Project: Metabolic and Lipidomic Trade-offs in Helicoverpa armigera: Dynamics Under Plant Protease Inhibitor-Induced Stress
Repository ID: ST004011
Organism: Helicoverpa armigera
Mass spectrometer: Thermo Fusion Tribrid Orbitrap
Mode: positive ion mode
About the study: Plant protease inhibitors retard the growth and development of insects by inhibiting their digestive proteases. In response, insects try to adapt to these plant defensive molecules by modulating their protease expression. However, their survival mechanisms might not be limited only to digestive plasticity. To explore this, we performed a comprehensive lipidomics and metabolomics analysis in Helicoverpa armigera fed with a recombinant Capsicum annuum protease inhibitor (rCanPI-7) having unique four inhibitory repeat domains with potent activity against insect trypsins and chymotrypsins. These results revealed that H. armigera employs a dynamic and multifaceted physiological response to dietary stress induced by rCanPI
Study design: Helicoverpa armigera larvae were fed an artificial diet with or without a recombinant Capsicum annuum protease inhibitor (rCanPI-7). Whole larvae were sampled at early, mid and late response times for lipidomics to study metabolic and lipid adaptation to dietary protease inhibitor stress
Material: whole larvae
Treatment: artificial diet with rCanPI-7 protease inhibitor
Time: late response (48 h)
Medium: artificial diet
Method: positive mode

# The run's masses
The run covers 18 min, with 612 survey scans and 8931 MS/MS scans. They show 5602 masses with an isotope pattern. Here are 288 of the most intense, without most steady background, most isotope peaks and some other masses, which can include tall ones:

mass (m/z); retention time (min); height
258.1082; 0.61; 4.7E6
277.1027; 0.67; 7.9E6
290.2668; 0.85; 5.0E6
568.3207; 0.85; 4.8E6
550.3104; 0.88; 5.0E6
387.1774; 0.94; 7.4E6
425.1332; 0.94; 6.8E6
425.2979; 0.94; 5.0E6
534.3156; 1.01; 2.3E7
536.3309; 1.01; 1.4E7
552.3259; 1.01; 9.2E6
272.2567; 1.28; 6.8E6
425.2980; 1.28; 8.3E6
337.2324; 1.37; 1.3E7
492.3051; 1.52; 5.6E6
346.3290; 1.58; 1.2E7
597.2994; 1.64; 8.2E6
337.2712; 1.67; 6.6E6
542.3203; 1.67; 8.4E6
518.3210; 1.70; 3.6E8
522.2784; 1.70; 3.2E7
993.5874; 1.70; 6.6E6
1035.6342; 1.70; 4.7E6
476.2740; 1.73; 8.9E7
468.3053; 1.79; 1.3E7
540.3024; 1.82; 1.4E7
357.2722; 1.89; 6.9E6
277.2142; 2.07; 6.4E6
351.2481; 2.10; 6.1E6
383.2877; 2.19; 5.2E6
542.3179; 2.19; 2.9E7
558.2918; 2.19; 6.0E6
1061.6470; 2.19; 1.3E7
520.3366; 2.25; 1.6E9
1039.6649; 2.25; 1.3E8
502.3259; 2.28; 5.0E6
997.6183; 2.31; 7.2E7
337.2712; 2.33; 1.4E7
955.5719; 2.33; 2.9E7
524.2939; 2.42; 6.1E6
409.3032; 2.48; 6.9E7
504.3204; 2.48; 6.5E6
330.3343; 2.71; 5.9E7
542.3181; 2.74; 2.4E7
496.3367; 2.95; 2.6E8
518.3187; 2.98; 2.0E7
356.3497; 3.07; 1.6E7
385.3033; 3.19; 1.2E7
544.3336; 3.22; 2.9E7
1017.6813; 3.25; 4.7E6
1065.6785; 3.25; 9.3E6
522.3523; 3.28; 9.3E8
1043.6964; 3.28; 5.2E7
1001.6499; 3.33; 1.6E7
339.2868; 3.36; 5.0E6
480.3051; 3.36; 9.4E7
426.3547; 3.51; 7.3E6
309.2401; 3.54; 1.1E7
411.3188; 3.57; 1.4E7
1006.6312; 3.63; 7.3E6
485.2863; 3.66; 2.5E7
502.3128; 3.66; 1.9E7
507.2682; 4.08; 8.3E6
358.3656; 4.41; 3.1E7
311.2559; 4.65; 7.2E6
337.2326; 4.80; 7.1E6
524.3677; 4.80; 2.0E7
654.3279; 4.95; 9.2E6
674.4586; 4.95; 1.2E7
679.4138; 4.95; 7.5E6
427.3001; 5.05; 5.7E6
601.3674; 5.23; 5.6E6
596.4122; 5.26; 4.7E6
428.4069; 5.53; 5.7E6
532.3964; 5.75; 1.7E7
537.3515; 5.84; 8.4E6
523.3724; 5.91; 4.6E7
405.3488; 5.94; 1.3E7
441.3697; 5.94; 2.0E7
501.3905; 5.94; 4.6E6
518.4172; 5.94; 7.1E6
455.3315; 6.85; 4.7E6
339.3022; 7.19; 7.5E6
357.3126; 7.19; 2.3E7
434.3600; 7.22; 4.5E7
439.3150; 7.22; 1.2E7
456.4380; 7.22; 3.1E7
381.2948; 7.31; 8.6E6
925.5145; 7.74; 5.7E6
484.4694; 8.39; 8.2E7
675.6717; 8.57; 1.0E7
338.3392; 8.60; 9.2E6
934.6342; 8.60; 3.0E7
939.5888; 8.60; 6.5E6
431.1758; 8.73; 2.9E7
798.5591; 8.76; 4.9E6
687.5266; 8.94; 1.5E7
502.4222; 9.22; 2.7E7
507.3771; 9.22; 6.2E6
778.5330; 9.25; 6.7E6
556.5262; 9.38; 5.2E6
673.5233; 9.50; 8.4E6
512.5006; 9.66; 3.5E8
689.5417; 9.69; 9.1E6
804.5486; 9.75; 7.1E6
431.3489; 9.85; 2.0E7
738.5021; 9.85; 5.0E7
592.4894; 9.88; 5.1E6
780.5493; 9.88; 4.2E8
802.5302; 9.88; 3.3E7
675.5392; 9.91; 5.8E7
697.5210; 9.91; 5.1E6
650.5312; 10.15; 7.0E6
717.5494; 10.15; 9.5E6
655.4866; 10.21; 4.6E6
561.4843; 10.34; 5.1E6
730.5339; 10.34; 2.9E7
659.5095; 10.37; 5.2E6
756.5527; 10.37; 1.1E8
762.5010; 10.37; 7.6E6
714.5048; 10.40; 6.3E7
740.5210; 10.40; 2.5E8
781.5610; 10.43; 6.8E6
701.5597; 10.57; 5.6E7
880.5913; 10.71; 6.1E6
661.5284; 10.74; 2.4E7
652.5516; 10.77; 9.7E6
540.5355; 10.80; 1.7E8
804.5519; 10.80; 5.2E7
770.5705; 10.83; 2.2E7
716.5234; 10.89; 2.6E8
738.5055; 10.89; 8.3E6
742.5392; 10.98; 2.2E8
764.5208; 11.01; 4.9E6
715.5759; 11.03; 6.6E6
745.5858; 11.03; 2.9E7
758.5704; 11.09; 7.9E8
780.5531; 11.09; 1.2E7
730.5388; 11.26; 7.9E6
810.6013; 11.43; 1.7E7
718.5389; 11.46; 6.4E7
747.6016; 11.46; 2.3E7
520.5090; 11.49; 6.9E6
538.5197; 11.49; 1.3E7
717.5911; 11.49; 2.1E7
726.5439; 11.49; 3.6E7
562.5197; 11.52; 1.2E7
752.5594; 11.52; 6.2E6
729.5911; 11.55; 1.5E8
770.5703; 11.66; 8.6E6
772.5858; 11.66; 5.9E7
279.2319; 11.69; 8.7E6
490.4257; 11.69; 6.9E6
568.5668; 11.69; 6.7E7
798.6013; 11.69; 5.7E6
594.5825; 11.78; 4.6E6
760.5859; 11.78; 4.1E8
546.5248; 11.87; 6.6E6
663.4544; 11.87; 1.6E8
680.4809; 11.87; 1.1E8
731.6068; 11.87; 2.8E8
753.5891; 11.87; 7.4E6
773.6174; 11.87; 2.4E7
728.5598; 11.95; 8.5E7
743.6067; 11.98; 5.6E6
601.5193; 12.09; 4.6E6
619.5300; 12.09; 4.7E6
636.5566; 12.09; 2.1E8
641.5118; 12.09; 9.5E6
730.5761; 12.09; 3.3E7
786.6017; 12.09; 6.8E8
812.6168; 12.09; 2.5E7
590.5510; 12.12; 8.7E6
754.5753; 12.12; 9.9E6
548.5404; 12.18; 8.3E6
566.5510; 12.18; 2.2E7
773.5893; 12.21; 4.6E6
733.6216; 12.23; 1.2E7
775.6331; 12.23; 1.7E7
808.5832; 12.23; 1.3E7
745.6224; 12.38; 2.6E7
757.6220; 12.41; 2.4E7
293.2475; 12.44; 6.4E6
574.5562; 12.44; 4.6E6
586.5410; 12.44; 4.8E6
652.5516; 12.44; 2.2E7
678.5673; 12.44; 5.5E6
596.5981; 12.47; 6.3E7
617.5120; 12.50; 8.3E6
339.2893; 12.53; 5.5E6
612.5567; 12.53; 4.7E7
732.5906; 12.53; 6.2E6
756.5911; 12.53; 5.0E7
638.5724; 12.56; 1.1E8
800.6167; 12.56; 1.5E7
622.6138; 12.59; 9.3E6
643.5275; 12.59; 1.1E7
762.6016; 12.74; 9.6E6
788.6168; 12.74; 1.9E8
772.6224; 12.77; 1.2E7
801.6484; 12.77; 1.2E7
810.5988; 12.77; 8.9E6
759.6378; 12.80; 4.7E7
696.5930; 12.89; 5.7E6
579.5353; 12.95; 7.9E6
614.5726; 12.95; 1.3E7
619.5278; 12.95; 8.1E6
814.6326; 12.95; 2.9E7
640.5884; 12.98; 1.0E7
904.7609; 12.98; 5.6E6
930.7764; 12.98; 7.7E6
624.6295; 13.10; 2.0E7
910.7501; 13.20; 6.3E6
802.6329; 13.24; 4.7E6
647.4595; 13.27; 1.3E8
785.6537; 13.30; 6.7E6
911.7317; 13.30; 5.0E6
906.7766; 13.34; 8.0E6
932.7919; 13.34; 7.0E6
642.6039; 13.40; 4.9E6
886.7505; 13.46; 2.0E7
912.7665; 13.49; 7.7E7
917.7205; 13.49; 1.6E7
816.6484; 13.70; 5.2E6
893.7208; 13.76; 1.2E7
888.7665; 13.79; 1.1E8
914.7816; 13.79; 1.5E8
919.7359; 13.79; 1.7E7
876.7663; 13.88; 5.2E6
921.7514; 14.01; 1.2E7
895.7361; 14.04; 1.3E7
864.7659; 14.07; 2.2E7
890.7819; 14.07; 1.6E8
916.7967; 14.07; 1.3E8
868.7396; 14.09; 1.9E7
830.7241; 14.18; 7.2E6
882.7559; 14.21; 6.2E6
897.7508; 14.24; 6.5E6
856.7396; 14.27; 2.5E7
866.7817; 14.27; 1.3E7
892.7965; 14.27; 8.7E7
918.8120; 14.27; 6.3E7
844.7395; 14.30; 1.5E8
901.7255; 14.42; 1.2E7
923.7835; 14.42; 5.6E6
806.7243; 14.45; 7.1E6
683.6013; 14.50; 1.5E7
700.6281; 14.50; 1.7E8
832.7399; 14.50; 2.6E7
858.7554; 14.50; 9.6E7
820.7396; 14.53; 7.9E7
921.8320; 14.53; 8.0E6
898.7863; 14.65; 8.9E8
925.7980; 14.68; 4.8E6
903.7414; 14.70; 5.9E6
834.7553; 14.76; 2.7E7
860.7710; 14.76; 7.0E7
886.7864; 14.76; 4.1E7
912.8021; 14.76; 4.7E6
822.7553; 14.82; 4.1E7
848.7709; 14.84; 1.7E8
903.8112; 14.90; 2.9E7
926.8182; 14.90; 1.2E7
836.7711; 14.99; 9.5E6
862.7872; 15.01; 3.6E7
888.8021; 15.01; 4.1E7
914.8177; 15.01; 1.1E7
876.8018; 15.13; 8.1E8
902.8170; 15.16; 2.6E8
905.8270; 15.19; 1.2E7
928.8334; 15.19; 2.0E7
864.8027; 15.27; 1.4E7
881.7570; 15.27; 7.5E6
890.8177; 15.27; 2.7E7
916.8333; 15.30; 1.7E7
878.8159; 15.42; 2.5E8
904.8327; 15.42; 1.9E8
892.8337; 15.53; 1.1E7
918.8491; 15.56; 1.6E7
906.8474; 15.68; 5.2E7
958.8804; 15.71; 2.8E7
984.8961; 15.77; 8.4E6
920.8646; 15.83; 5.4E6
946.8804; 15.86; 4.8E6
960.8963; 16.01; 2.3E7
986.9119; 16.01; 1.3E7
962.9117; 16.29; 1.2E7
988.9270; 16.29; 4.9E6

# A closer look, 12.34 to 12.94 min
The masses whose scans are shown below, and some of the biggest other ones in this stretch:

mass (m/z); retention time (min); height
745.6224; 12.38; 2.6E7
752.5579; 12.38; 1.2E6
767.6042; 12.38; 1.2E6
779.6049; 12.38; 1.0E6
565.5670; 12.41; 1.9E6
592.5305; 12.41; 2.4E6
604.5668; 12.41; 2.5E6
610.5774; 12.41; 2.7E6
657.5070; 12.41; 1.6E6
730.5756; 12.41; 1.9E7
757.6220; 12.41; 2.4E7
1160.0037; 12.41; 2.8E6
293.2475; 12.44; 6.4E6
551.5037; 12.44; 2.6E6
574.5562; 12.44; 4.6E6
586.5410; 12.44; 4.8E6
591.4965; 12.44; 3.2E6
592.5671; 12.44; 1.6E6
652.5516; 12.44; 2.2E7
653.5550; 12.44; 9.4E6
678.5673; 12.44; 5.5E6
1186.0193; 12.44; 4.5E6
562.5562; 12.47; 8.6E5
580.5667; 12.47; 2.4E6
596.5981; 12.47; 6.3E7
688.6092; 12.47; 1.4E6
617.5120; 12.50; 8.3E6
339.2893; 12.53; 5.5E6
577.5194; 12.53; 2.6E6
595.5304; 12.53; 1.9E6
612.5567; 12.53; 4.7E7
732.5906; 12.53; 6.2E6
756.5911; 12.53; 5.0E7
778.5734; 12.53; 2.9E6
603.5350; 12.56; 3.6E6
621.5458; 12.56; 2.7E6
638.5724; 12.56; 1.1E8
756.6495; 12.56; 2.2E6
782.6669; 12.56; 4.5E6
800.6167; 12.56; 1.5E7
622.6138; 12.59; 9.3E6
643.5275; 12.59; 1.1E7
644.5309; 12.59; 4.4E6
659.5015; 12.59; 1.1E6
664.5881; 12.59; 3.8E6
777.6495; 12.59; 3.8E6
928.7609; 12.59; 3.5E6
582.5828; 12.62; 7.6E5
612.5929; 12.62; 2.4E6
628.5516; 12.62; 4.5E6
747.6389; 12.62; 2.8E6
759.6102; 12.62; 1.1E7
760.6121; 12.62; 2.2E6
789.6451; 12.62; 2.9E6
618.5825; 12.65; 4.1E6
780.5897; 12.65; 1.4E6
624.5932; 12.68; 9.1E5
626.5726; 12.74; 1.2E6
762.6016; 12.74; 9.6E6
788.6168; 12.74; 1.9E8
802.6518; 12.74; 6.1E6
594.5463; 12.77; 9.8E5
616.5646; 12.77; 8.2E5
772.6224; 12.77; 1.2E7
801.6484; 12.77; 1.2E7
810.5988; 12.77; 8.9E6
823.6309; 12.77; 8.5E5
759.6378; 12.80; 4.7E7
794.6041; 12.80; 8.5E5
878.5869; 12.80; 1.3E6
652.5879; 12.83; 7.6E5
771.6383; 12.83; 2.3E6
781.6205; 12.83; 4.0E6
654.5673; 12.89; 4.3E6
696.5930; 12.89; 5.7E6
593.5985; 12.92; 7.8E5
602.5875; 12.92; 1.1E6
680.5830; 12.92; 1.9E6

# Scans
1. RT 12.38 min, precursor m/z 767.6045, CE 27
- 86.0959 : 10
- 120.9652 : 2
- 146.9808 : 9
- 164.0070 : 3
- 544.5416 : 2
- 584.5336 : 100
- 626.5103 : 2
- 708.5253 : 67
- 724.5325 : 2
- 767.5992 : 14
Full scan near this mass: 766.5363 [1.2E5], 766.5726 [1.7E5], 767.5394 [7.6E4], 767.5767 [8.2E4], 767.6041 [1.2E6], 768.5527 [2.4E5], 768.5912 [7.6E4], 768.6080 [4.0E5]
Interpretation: Likely formula C42H85N2O6P ([M+Na]+, ion C42H85N2NaO6P+). Likely class: Sphingolipids.
Peak assignments: 767.5992 C42H85N2NaO6P+ precursor; 708.5253 C39H76NNaO6P+ loss of C3H9N; 86.0959 C5H12N+

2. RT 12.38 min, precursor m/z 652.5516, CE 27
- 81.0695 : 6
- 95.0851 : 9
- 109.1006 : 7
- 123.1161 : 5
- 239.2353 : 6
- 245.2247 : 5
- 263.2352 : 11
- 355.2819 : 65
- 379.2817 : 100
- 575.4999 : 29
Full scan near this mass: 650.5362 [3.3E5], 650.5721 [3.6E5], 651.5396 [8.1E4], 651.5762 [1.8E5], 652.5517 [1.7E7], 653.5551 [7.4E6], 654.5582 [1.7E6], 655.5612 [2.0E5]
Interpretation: Ion formula probably C39H74NO6+.
Peak assignments: 575.4999 C37H67O4+ loss of C2H7NO2; 379.2817 C23H39O4+; 355.2819 C21H39O4+; 263.2352 C18H31O+; 245.2247 C18H29+; 239.2353 C16H31O+; 123.1161 C9H15+; 109.1006 C8H13+; 95.0851 C7H11+; 81.0695 C6H9+

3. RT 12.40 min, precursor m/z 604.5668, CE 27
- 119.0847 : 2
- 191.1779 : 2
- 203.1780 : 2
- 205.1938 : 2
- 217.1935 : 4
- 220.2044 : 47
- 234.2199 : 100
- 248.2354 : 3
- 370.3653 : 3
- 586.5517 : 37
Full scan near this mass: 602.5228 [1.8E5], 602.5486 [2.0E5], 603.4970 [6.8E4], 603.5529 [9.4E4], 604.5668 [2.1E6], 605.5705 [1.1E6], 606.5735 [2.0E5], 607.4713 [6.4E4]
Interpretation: Likely formula C39H73NO3 ([M+H]+, ion C39H74NO3+).
Peak assignments: 586.5517 C39H72NO2+ loss of H2O; 234.2199 C16H28N+; 220.2044 C15H26N+; 217.1935 C16H25+

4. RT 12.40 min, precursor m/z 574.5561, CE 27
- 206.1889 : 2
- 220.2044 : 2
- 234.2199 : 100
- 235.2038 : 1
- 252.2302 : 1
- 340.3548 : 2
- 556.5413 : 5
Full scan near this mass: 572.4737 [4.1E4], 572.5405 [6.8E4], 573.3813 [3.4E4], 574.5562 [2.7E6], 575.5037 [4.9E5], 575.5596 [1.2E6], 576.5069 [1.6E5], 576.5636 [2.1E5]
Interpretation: The ion is C38H72NO2+.
Peak assignments: 556.5413 C38H70NO+ loss of H2O; 234.2199 C16H28N+

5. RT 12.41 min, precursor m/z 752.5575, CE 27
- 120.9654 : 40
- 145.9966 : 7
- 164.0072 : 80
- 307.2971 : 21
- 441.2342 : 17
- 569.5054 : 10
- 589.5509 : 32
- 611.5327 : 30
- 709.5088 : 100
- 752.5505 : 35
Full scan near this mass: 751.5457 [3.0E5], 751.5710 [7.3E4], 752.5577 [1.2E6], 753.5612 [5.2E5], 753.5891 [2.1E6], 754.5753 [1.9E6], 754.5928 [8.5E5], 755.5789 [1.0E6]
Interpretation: [M+Na]+ of PE O-36:2, C41H80NO7P. This ion alone may not settle the call.
Peak assignments: 752.5505 C41H80NNaO7P+ precursor; 709.5088 C39H75NaO7P+ loss of C2H5N; 611.5327 C39H72NaO3+ loss of C2H8NO4P; 441.2342 C21H39NaO6P+; 164.0072 C2H8NNaO4P+; 145.9966 C2H6NNaO3P+

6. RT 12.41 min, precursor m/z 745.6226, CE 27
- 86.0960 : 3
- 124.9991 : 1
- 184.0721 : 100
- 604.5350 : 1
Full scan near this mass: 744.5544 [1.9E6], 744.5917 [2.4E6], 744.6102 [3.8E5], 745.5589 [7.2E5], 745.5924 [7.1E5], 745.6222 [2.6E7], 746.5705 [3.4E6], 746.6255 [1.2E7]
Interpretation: Comes out with scan 1, and together they fit one molecule, C42H85N2O6P, as [M+Na]+ there and [M+H]+ here. So this ion is probably C42H86N2O6P+.
Peak assignments: 184.0721 C5H15NO4P+

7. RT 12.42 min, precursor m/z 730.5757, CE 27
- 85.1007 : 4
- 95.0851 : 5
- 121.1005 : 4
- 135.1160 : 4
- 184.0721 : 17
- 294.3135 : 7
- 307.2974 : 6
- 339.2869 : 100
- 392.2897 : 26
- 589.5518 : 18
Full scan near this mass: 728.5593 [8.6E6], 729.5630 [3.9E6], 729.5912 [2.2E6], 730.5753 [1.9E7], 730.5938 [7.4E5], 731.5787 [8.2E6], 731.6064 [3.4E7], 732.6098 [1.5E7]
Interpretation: Comes out with scan 5, and the two masses fit one molecule, C41H80NO7P, as [M+Na]+ there and [M+H]+ here. That would make the ion C41H81NO7P+.
Peak assignments: 589.5518 C39H73O3+ loss of C2H8NO4P; 339.2869 C21H39O3+; 307.2974 C21H39O+; 294.3135 C20H40N+; 184.0721 C5H15NO4P+; 135.1160 C10H15+; 121.1005 C9H13+; 95.0851 C7H11+; 85.1007 C6H13+

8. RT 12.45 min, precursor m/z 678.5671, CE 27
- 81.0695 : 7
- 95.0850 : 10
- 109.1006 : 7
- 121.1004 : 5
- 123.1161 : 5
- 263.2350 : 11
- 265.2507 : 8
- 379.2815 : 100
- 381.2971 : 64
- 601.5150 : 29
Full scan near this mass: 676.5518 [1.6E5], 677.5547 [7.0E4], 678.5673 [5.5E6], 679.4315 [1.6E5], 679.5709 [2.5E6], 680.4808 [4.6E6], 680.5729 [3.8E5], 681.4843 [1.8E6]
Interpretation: Likely formula C41H72O6 ([M+NH4]+, ion C41H76NO6+). Likely class: Glycerolipids.
Peak assignments: 601.5150 C39H69O4+ loss of C2H7NO2; 381.2971 C23H41O4+; 379.2815 C23H39O4+; 265.2507 C18H33O+; 263.2350 C18H31O+; 123.1161 C9H15+; 121.1004 C9H13+; 109.1006 C8H13+; 95.0850 C7H11+; 81.0695 C6H9+

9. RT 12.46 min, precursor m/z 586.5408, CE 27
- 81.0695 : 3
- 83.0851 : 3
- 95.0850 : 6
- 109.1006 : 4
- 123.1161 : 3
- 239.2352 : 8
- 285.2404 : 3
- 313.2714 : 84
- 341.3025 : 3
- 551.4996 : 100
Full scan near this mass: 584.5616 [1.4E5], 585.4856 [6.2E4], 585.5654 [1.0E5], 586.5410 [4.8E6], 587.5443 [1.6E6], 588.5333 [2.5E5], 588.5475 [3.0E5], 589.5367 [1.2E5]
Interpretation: Lipid: DG 16:0_16:0 (C35H68O5, [M+NH4]+).
Peak assignments: 551.4996 C35H67O4+ loss of H2O + NH3; 313.2714 C19H37O3+; 239.2352 C16H31O+; 109.1006 C8H13+; 95.0850 C7H11+

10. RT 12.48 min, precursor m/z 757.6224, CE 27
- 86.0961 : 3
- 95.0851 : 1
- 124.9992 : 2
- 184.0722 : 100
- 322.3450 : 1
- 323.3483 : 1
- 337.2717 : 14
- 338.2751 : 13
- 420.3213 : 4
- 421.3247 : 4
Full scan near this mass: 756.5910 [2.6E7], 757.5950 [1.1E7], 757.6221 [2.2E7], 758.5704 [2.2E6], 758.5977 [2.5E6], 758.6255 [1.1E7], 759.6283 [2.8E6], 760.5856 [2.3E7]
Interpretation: Lipid: SM 38:2;O2 (C43H85N2O6P, [M+H]+).
Peak assignments: 184.0722 C5H15NO4P+

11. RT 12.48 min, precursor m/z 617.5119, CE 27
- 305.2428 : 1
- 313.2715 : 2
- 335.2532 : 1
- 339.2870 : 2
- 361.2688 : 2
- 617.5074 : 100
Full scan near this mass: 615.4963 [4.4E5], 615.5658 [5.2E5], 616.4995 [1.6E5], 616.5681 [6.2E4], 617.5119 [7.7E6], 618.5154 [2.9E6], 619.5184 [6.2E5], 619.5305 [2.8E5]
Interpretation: The ion is C37H70NaO5+.
Peak assignments: 617.5074 C37H70NaO5+ precursor; 361.2688 C21H38NaO3+; 313.2715 C19H37O3+

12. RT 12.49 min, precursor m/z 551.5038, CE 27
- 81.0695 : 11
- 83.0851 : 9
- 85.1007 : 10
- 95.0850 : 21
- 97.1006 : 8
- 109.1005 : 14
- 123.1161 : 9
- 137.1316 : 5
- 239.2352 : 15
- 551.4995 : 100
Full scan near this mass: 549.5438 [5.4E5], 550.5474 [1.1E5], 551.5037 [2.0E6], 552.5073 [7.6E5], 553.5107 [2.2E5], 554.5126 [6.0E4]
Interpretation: Appears at about the same time as scan 9, and the two masses fit one molecule, C35H68O5, as [M+NH4]+ there and [M+H-H2O]+ here. So this ion is probably C35H67O4+.
Peak assignments: 551.4995 C35H67O4+ precursor; 239.2352 C16H31O+; 137.1316 C10H17+; 123.1161 C9H15+; 109.1005 C8H13+; 97.1006 C7H13+; 95.0850 C7H11+; 85.1007 C6H13+; 83.0851 C6H11+; 81.0695 C6H9+

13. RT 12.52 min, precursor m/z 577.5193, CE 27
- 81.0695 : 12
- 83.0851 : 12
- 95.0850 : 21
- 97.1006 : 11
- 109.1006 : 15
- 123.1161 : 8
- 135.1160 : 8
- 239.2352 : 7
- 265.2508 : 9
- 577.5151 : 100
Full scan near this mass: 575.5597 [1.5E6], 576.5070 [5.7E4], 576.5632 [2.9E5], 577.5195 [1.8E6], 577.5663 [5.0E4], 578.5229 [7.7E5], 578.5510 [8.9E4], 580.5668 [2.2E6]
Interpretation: The ion is C37H69O4+.
Peak assignments: 577.5151 C37H69O4+ precursor; 265.2508 C18H33O+; 239.2352 C16H31O+; 135.1160 C10H15+; 123.1161 C9H15+; 109.1006 C8H13+; 97.1006 C7H13+; 95.0850 C7H11+; 83.0851 C6H11+; 81.0695 C6H9+

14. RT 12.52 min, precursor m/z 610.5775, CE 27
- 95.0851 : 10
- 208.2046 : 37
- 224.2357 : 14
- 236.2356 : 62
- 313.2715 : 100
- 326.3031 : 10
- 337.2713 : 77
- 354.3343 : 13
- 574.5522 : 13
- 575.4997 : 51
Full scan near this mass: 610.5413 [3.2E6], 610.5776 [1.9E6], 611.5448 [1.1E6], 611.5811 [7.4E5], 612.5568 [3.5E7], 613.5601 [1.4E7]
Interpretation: The ion is C38H76NO4+.
Peak assignments: 574.5522 C38H72NO2+ loss of 2 H2O; 354.3343 C22H44NO2+; 326.3031 C20H40NO2+; 313.2715 C19H37O3+; 236.2356 C16H30N+; 224.2357 C15H30N+; 208.2046 C14H26N+; 95.0851 C7H11+

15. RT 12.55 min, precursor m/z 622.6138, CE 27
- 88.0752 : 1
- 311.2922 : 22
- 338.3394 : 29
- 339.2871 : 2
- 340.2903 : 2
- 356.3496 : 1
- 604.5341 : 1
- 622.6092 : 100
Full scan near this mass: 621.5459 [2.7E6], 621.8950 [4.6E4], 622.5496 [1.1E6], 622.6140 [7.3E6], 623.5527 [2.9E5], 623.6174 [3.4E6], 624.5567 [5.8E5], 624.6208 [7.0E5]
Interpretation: The ion is C40H80NO3+. Likely class: Fatty Acyls.
Peak assignments: 622.6092 C40H80NO3+ precursor; 356.3496 C22H46NO2+; 339.2871 C21H39O3+; 338.3394 C22H44NO+; 311.2922 C20H39O2+

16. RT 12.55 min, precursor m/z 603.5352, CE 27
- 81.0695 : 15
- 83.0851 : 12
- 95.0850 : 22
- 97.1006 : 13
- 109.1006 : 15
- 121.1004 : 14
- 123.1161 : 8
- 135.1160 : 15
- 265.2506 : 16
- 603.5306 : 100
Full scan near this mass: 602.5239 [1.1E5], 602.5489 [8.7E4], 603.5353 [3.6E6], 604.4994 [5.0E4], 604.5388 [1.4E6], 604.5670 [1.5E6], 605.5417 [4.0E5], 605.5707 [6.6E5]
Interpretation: The ion is C39H71O4+.
Peak assignments: 603.5306 C39H71O4+ precursor; 265.2506 C18H33O+; 135.1160 C10H15+; 123.1161 C9H15+; 121.1004 C9H13+; 109.1006 C8H13+; 97.1006 C7H13+; 95.0850 C7H11+; 83.0851 C6H11+; 81.0695 C6H9+

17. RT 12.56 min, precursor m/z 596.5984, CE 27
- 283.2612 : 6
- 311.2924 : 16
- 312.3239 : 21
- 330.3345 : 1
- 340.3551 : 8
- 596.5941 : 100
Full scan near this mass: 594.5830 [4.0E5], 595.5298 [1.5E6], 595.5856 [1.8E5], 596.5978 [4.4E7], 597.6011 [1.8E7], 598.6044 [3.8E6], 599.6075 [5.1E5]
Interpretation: The ion is C38H78NO3+.
Peak assignments: 596.5941 C38H78NO3+ precursor; 340.3551 C22H46NO+; 330.3345 C20H44NO2+; 312.3239 C20H42NO+; 311.2924 C20H39O2+; 283.2612 C18H35O2+

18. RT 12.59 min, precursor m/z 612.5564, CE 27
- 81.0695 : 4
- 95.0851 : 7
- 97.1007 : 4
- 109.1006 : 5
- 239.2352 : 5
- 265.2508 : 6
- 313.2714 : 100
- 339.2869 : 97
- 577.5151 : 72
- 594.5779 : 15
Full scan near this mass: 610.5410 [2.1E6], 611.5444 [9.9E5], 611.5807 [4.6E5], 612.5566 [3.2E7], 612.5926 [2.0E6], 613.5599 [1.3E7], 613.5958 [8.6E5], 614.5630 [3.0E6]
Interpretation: Comes out with scan 11, and the two masses fit one molecule, C37H70O5, as [M+Na]+ there and [M+NH4]+ here. [M+NH4]+ of DG 16:0_18:1, C37H70O5 (rule-based lipid annotation).
Peak assignments: 577.5151 C37H69O4+ loss of H2O + NH3; 339.2869 C21H39O3+; 313.2714 C19H37O3+; 265.2508 C18H33O+; 239.2352 C16H31O+; 109.1006 C8H13+; 97.1007 C7H13+; 95.0851 C7H11+

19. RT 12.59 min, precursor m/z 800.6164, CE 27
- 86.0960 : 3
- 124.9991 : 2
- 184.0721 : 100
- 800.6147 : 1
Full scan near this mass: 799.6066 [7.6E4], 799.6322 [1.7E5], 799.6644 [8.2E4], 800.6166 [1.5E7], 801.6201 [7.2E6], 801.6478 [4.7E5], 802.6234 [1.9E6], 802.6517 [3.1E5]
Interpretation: Likely formula C45H86NO8P ([M+H]+, ion C45H87NO8P+).
Peak assignments: 800.6147 C45H87NO8P+ precursor; 184.0721 C5H15NO4P+

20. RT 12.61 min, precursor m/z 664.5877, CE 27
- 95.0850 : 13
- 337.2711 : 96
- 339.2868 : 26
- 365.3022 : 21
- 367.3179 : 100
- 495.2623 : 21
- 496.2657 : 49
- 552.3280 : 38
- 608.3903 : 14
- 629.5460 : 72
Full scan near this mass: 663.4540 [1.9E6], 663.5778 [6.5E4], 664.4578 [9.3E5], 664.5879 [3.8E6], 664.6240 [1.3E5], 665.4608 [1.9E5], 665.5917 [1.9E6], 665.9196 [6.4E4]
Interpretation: diacylglycerol; DG 18:2_20:1; C41H74O5; [M+NH4]+.
Peak assignments: 629.5460 C41H73O4+ loss of H2O + NH3; 367.3179 C23H43O3+; 365.3022 C23H41O3+; 339.2868 C21H39O3+; 337.2711 C21H37O3+; 95.0850 C7H11+

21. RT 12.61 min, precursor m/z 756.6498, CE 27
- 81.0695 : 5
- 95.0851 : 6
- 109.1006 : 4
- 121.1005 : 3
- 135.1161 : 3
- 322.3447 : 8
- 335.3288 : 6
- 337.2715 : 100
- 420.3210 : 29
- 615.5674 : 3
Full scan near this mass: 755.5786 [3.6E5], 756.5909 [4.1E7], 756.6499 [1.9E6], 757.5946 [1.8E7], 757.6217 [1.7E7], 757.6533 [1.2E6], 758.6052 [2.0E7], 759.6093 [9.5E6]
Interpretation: Small ions: 95.0851 C7H11+. Formula candidates: C48H86NO5+ 0.45. The spectrum may be mixed.

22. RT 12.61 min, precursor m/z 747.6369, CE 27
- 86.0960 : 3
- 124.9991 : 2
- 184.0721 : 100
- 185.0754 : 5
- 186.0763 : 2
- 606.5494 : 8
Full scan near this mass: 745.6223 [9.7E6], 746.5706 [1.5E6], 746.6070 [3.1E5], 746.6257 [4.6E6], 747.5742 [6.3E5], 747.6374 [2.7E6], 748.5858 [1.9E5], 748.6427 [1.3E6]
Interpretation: [M+H]+ of SM 37:0;O2, C42H87N2O6P (rule-based lipid annotation).
Peak assignments: 606.5494 C35H77NO4P+ loss of C7H11NO2; 184.0721 C5H15NO4P+

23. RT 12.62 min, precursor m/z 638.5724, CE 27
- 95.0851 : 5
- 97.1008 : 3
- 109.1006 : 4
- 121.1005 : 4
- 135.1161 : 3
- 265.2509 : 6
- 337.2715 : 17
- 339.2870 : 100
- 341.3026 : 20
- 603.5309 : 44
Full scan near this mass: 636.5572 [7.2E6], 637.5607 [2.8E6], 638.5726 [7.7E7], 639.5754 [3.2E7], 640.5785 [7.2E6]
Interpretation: Lipid: DG 18:1_18:1 (C39H72O5, [M+NH4]+).
Peak assignments: 603.5309 C39H71O4+ loss of H2O + NH3; 341.3026 C21H41O3+; 339.2870 C21H39O3+; 337.2715 C21H37O3+; 265.2509 C18H33O+; 95.0851 C7H11+

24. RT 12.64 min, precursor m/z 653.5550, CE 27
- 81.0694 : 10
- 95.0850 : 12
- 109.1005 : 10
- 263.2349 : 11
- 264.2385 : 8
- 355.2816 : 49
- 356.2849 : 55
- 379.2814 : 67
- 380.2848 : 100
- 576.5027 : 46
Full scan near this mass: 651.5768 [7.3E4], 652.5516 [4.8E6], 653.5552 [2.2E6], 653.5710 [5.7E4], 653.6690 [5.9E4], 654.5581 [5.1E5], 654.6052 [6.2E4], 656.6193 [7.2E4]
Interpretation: The ion is C39H74NO6+. What was isolated is the M+1 isotope of that ion.

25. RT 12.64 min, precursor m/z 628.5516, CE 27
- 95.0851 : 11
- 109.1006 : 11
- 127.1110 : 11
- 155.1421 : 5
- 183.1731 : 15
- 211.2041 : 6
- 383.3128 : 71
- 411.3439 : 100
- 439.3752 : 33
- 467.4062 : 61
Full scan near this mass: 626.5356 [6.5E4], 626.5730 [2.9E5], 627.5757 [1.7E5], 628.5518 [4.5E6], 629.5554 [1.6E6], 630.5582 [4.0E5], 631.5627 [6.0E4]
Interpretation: [M+NH4]+ of TG 34:0, C37H70O6 (rule-based lipid annotation).
Peak assignments: 467.4062 C29H55O4+ loss of C8H19NO2; 439.3752 C27H51O4+ loss of C10H23NO2; 411.3439 C25H47O4+; 383.3128 C23H43O4+; 211.2041 C14H27O+; 183.1731 C12H23O+; 155.1421 C10H19O+; 127.1110 C8H15O+; 109.1006 C8H13+; 95.0851 C7H11+

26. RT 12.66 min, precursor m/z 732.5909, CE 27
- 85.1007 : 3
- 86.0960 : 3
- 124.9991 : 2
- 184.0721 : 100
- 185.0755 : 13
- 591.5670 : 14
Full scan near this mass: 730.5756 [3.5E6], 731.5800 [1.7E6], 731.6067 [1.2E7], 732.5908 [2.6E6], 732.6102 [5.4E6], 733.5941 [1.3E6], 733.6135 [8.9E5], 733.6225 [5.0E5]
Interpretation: The ion is C41H83NO7P+. Likely class: Glycerophospholipids.
Peak assignments: 591.5670 C39H75O3+ loss of C2H8NO4P; 184.0721 C5H15NO4P+

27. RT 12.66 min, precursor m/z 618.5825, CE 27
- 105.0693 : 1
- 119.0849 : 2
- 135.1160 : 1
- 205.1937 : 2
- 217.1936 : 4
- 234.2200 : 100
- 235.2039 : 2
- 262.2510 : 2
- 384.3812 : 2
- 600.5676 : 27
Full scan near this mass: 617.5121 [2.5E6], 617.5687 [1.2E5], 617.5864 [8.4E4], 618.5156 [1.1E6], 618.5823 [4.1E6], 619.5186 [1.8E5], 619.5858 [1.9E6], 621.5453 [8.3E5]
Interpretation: The ion is C40H76NO3+. Likely class: Sphingolipids.
Peak assignments: 600.5676 C40H74NO2+ loss of H2O; 234.2200 C16H28N+; 217.1936 C16H25+

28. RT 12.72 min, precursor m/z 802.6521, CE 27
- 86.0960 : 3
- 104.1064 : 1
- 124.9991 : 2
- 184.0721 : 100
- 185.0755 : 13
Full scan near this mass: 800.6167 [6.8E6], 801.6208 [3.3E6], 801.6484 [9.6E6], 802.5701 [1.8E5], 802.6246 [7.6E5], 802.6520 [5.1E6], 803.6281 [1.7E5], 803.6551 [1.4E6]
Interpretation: Tentatively the lipid SM 39:3;O3 (C44H85N2O7P, [M+NH4]+).

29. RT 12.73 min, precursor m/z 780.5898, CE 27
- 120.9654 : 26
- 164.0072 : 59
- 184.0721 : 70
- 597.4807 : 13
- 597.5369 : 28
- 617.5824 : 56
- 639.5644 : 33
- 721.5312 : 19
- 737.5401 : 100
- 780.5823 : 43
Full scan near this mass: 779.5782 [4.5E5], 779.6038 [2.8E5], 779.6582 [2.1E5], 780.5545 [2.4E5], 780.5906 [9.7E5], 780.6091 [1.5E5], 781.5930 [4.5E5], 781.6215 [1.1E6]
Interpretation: The ion is C43H84NNaO7P+. This ion alone may not settle the call.
Peak assignments: 780.5823 C43H84NNaO7P+ precursor; 737.5401 C41H79NaO7P+ loss of C2H5N; 639.5644 C41H76NaO3+ loss of C2H8NO4P; 164.0072 C2H8NNaO4P+

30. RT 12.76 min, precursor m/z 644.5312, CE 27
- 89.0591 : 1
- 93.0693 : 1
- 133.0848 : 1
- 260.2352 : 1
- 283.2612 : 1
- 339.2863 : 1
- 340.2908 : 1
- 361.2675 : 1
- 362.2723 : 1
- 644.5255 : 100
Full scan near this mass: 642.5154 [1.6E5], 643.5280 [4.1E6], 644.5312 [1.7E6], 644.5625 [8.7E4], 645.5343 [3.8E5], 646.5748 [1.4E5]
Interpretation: Ion formula probably C39H72NaO5+.

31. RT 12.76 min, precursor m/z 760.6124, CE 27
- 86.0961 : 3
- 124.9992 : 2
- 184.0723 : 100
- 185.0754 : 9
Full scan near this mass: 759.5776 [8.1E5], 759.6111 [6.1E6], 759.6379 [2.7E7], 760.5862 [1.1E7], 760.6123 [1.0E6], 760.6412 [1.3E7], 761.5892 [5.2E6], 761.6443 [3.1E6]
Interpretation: [M+H]+ of PC O-35:1, C43H86NO7P.
Peak assignments: 184.0723 C5H15NO4P+

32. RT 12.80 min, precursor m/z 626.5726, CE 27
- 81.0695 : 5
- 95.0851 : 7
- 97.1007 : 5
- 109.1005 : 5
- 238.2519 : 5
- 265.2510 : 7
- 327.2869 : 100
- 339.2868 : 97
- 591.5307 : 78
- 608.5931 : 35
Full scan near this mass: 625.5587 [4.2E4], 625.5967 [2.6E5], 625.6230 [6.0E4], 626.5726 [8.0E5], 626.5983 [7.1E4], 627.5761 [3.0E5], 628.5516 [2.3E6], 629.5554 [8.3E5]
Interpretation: DG 17:0_18:1, C38H72O5, [M+NH4]+; diacylglycerol by its class-specific fragments. Double-bond positions are not determined.
Peak assignments: 591.5307 C38H71O4+ loss of H2O + NH3; 339.2868 C21H39O3+; 327.2869 C20H39O3+; 265.2510 C18H33O+; 238.2519 C16H32N+; 109.1005 C8H13+; 97.1007 C7H13+; 95.0851 C7H11+; 81.0695 C6H9+

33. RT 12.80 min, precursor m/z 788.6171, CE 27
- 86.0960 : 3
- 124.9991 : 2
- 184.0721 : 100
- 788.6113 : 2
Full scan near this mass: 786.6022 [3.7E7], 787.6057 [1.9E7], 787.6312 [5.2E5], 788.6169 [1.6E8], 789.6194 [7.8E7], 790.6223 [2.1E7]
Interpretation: Likely formula C44H86NO8P ([M+H]+, ion C44H87NO8P+). Likely class: Glycerophospholipids.
Peak assignments: 788.6113 C44H87NO8P+ precursor; 184.0721 C5H15NO4P+

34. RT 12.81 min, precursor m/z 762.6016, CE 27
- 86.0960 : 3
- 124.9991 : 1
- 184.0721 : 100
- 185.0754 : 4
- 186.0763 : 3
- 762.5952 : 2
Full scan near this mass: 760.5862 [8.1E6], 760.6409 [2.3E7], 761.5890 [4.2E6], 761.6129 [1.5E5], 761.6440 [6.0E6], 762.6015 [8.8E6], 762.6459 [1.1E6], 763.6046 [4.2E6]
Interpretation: phosphatidylcholine; PC 34:0; C42H84NO8P; [M+H]+.
Peak assignments: 762.5952 C42H85NO8P+ precursor; 184.0721 C5H15NO4P+

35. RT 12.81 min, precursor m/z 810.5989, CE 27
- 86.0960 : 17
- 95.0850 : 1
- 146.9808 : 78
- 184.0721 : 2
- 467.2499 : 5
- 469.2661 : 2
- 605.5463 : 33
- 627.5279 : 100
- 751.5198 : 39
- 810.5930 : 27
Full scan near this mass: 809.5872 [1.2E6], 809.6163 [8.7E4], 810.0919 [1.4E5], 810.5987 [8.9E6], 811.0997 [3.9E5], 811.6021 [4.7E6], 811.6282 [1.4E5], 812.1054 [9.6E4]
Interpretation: Elutes with scan 33, and together they fit one molecule, C44H86NO8P, as [M+H]+ there and [M+Na]+ here. [M+Na]+ of PC 36:1, C44H86NO8P. This ion alone may not settle the call.
Peak assignments: 810.5930 C44H86NNaO8P+ precursor; 751.5198 C41H77NaO8P+ loss of C3H9N; 467.2499 C23H41NaO6P+; 146.9808 C2H5NaO4P+; 86.0960 C5H12N+

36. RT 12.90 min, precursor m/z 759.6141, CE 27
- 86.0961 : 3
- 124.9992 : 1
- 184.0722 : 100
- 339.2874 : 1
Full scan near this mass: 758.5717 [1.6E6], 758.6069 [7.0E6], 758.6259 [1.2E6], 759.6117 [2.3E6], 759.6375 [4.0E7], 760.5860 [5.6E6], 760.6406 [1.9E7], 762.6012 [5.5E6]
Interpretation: Likely the lipid PE O-38:2 (C43H84NO7P, [M+H]+). What was isolated is the M+1 isotope of that ion. The spectrum may be mixed.

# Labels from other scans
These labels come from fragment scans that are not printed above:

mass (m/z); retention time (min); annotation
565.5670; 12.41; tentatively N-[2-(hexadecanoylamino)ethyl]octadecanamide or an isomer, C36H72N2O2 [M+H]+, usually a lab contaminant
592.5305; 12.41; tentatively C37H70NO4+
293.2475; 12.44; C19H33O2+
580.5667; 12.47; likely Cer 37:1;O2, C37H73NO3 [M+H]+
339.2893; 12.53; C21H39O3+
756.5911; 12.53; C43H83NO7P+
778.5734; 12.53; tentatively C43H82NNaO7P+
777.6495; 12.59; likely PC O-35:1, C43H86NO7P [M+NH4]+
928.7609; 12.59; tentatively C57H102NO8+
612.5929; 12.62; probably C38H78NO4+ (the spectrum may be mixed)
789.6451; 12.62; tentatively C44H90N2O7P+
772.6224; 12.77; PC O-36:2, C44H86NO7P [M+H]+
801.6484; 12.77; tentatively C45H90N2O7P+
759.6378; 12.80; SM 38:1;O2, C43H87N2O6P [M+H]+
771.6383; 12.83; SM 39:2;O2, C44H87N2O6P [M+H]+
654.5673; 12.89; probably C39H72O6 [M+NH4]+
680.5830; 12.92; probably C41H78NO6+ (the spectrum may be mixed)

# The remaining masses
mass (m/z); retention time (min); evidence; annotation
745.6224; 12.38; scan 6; probably C42H85N2O6P [M+H]+
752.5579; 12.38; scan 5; likely PE O-36:2, C41H80NO7P [M+Na]+
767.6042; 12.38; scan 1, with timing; probably [M+Na]+ of the molecule that gives 745.6224 (C42H85N2O6P)
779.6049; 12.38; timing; probably [M+Na]+ of the molecule that gives 757.6220 (SM 38:2;O2)
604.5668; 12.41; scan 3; probably C39H73NO3 [M+H]+
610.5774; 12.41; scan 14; C38H76NO4+
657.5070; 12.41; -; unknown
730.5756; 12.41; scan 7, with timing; probably [M+H]+ of the molecule that gives 752.5579 (likely PE O-36:2)
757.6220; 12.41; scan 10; SM 38:2;O2, C43H85N2O6P [M+H]+
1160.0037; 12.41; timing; probably [2M+Na]+ of the molecule that gives 586.5410 (DG 16:0_16:0)
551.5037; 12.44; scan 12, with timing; probably [M+H-H2O]+ of the molecule that gives 586.5410 (DG 16:0_16:0)
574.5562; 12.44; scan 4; C38H72NO2+
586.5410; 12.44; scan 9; DG 16:0_16:0, C35H68O5 [M+NH4]+
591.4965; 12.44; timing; probably [M+Na]+ of the molecule that gives 586.5410 (DG 16:0_16:0)
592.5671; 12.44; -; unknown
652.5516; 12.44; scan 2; tentatively C39H74NO6+
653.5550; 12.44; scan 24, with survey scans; probably an isotope peak of 652.5516
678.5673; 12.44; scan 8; probably C41H72O6 [M+NH4]+
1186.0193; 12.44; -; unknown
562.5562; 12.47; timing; probably [M+H-H2O]+ of the molecule that gives 580.5667 (likely Cer 37:1;O2)
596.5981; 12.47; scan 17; C38H78NO3+
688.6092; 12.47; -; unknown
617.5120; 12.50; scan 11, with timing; probably [M+Na]+ of the molecule that gives 612.5567 (DG 16:0_18:1)
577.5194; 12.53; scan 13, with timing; probably [M+H-H2O]+ of the molecule that gives 612.5567 (DG 16:0_18:1)
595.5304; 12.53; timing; probably [M+H]+ of the molecule that gives 612.5567 (DG 16:0_18:1)
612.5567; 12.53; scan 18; DG 16:0_18:1, C37H70O5 [M+NH4]+
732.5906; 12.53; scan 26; C41H83NO7P+
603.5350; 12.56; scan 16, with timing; probably [M+H-H2O]+ of the molecule that gives 638.5724 (DG 18:1_18:1)
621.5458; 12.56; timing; probably [M+H]+ of the molecule that gives 638.5724 (DG 18:1_18:1)
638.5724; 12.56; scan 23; DG 18:1_18:1, C39H72O5 [M+NH4]+
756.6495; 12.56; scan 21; unknown
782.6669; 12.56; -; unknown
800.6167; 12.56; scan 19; probably C45H86NO8P [M+H]+
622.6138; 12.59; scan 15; C40H80NO3+
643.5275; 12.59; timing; probably [M+Na]+ of the molecule that gives 638.5724 (DG 18:1_18:1)
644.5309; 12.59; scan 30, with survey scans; probably an isotope peak of 643.5275
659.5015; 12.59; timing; probably [M+K]+ of the molecule that gives 638.5724 (DG 18:1_18:1)
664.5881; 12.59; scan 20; DG 18:2_20:1, C41H74O5 [M+NH4]+
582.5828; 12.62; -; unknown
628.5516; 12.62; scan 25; TG 34:0, C37H70O6 [M+NH4]+
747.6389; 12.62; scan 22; SM 37:0;O2, C42H87N2O6P [M+H]+
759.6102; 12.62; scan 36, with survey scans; probably an isotope peak of 758.6060
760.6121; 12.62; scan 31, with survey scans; probably an isotope peak of 758.6060, and not the ion that its scan alone suggests
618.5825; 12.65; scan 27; C40H76NO3+
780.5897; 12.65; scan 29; probably C43H84NNaO7P+
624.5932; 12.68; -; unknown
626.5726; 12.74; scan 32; DG 17:0_18:1, C38H72O5 [M+NH4]+
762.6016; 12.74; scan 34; PC 34:0, C42H84NO8P [M+H]+
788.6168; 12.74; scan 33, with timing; probably [M+H]+ of the molecule that gives 810.5988 (likely PC 36:1)
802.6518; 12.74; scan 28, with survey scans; probably an isotope peak of 801.6484, and not the ion that its scan alone suggests
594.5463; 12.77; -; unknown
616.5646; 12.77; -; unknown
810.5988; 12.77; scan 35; likely PC 36:1, C44H86NO8P [M+Na]+
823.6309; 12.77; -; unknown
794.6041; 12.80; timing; probably [M+Na]+ of the molecule that gives 772.6224 (PC O-36:2)
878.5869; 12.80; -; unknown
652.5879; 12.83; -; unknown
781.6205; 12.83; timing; probably [M+Na]+ of the molecule that gives 759.6378 (SM 38:1;O2)
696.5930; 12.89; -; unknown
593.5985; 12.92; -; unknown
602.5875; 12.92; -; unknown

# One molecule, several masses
- At 12.38 min, 2 masses probably come from one molecule, likely PE O-36:2 (C41H80NO7P): 752.5579 [M+Na]+ and 730.5756 [M+H]+.
- At 12.38 min, 2 masses probably come from one molecule, C42H85N2O6P: 745.6224 [M+H]+ and 767.6042 [M+Na]+.
- At 12.41 min, 2 masses probably come from one molecule, SM 38:2;O2 (C43H85N2O6P): 757.6220 [M+H]+ and 779.6049 [M+Na]+.
- At 12.44 min, 4 masses probably come from one molecule, DG 16:0_16:0 (C35H68O5): 586.5410 [M+NH4]+, 591.4965 [M+Na]+, 551.5037 [M+H-H2O]+ and 1160.0037 [2M+Na]+.
- At 12.47 min, 2 masses probably come from one molecule, likely Cer 37:1;O2 (C37H73NO3): 580.5667 [M+H]+ and 562.5562 [M+H-H2O]+.
- At 12.53 min, 4 masses probably come from one molecule, DG 16:0_18:1 (C37H70O5): 612.5567 [M+NH4]+, 595.5304 [M+H]+, 617.5120 [M+Na]+ and 577.5194 [M+H-H2O]+.
- At 12.56 min, 5 masses probably come from one molecule, DG 18:1_18:1 (C39H72O5): 638.5724 [M+NH4]+, 621.5458 [M+H]+, 643.5275 [M+Na]+, 659.5015 [M+K]+ and 603.5350 [M+H-H2O]+.
- At 12.77 min, 2 masses probably come from one molecule, likely PC 36:1 (C44H86NO8P): 810.5988 [M+Na]+ and 788.6168 [M+H]+.
- At 12.77 min, 2 masses probably come from one molecule, PC O-36:2 (C44H86NO7P): 772.6224 [M+H]+ and 794.6041 [M+Na]+.
- At 12.80 min, 2 masses probably come from one molecule, SM 38:1;O2 (C43H87N2O6P): 759.6378 [M+H]+ and 781.6205 [M+Na]+.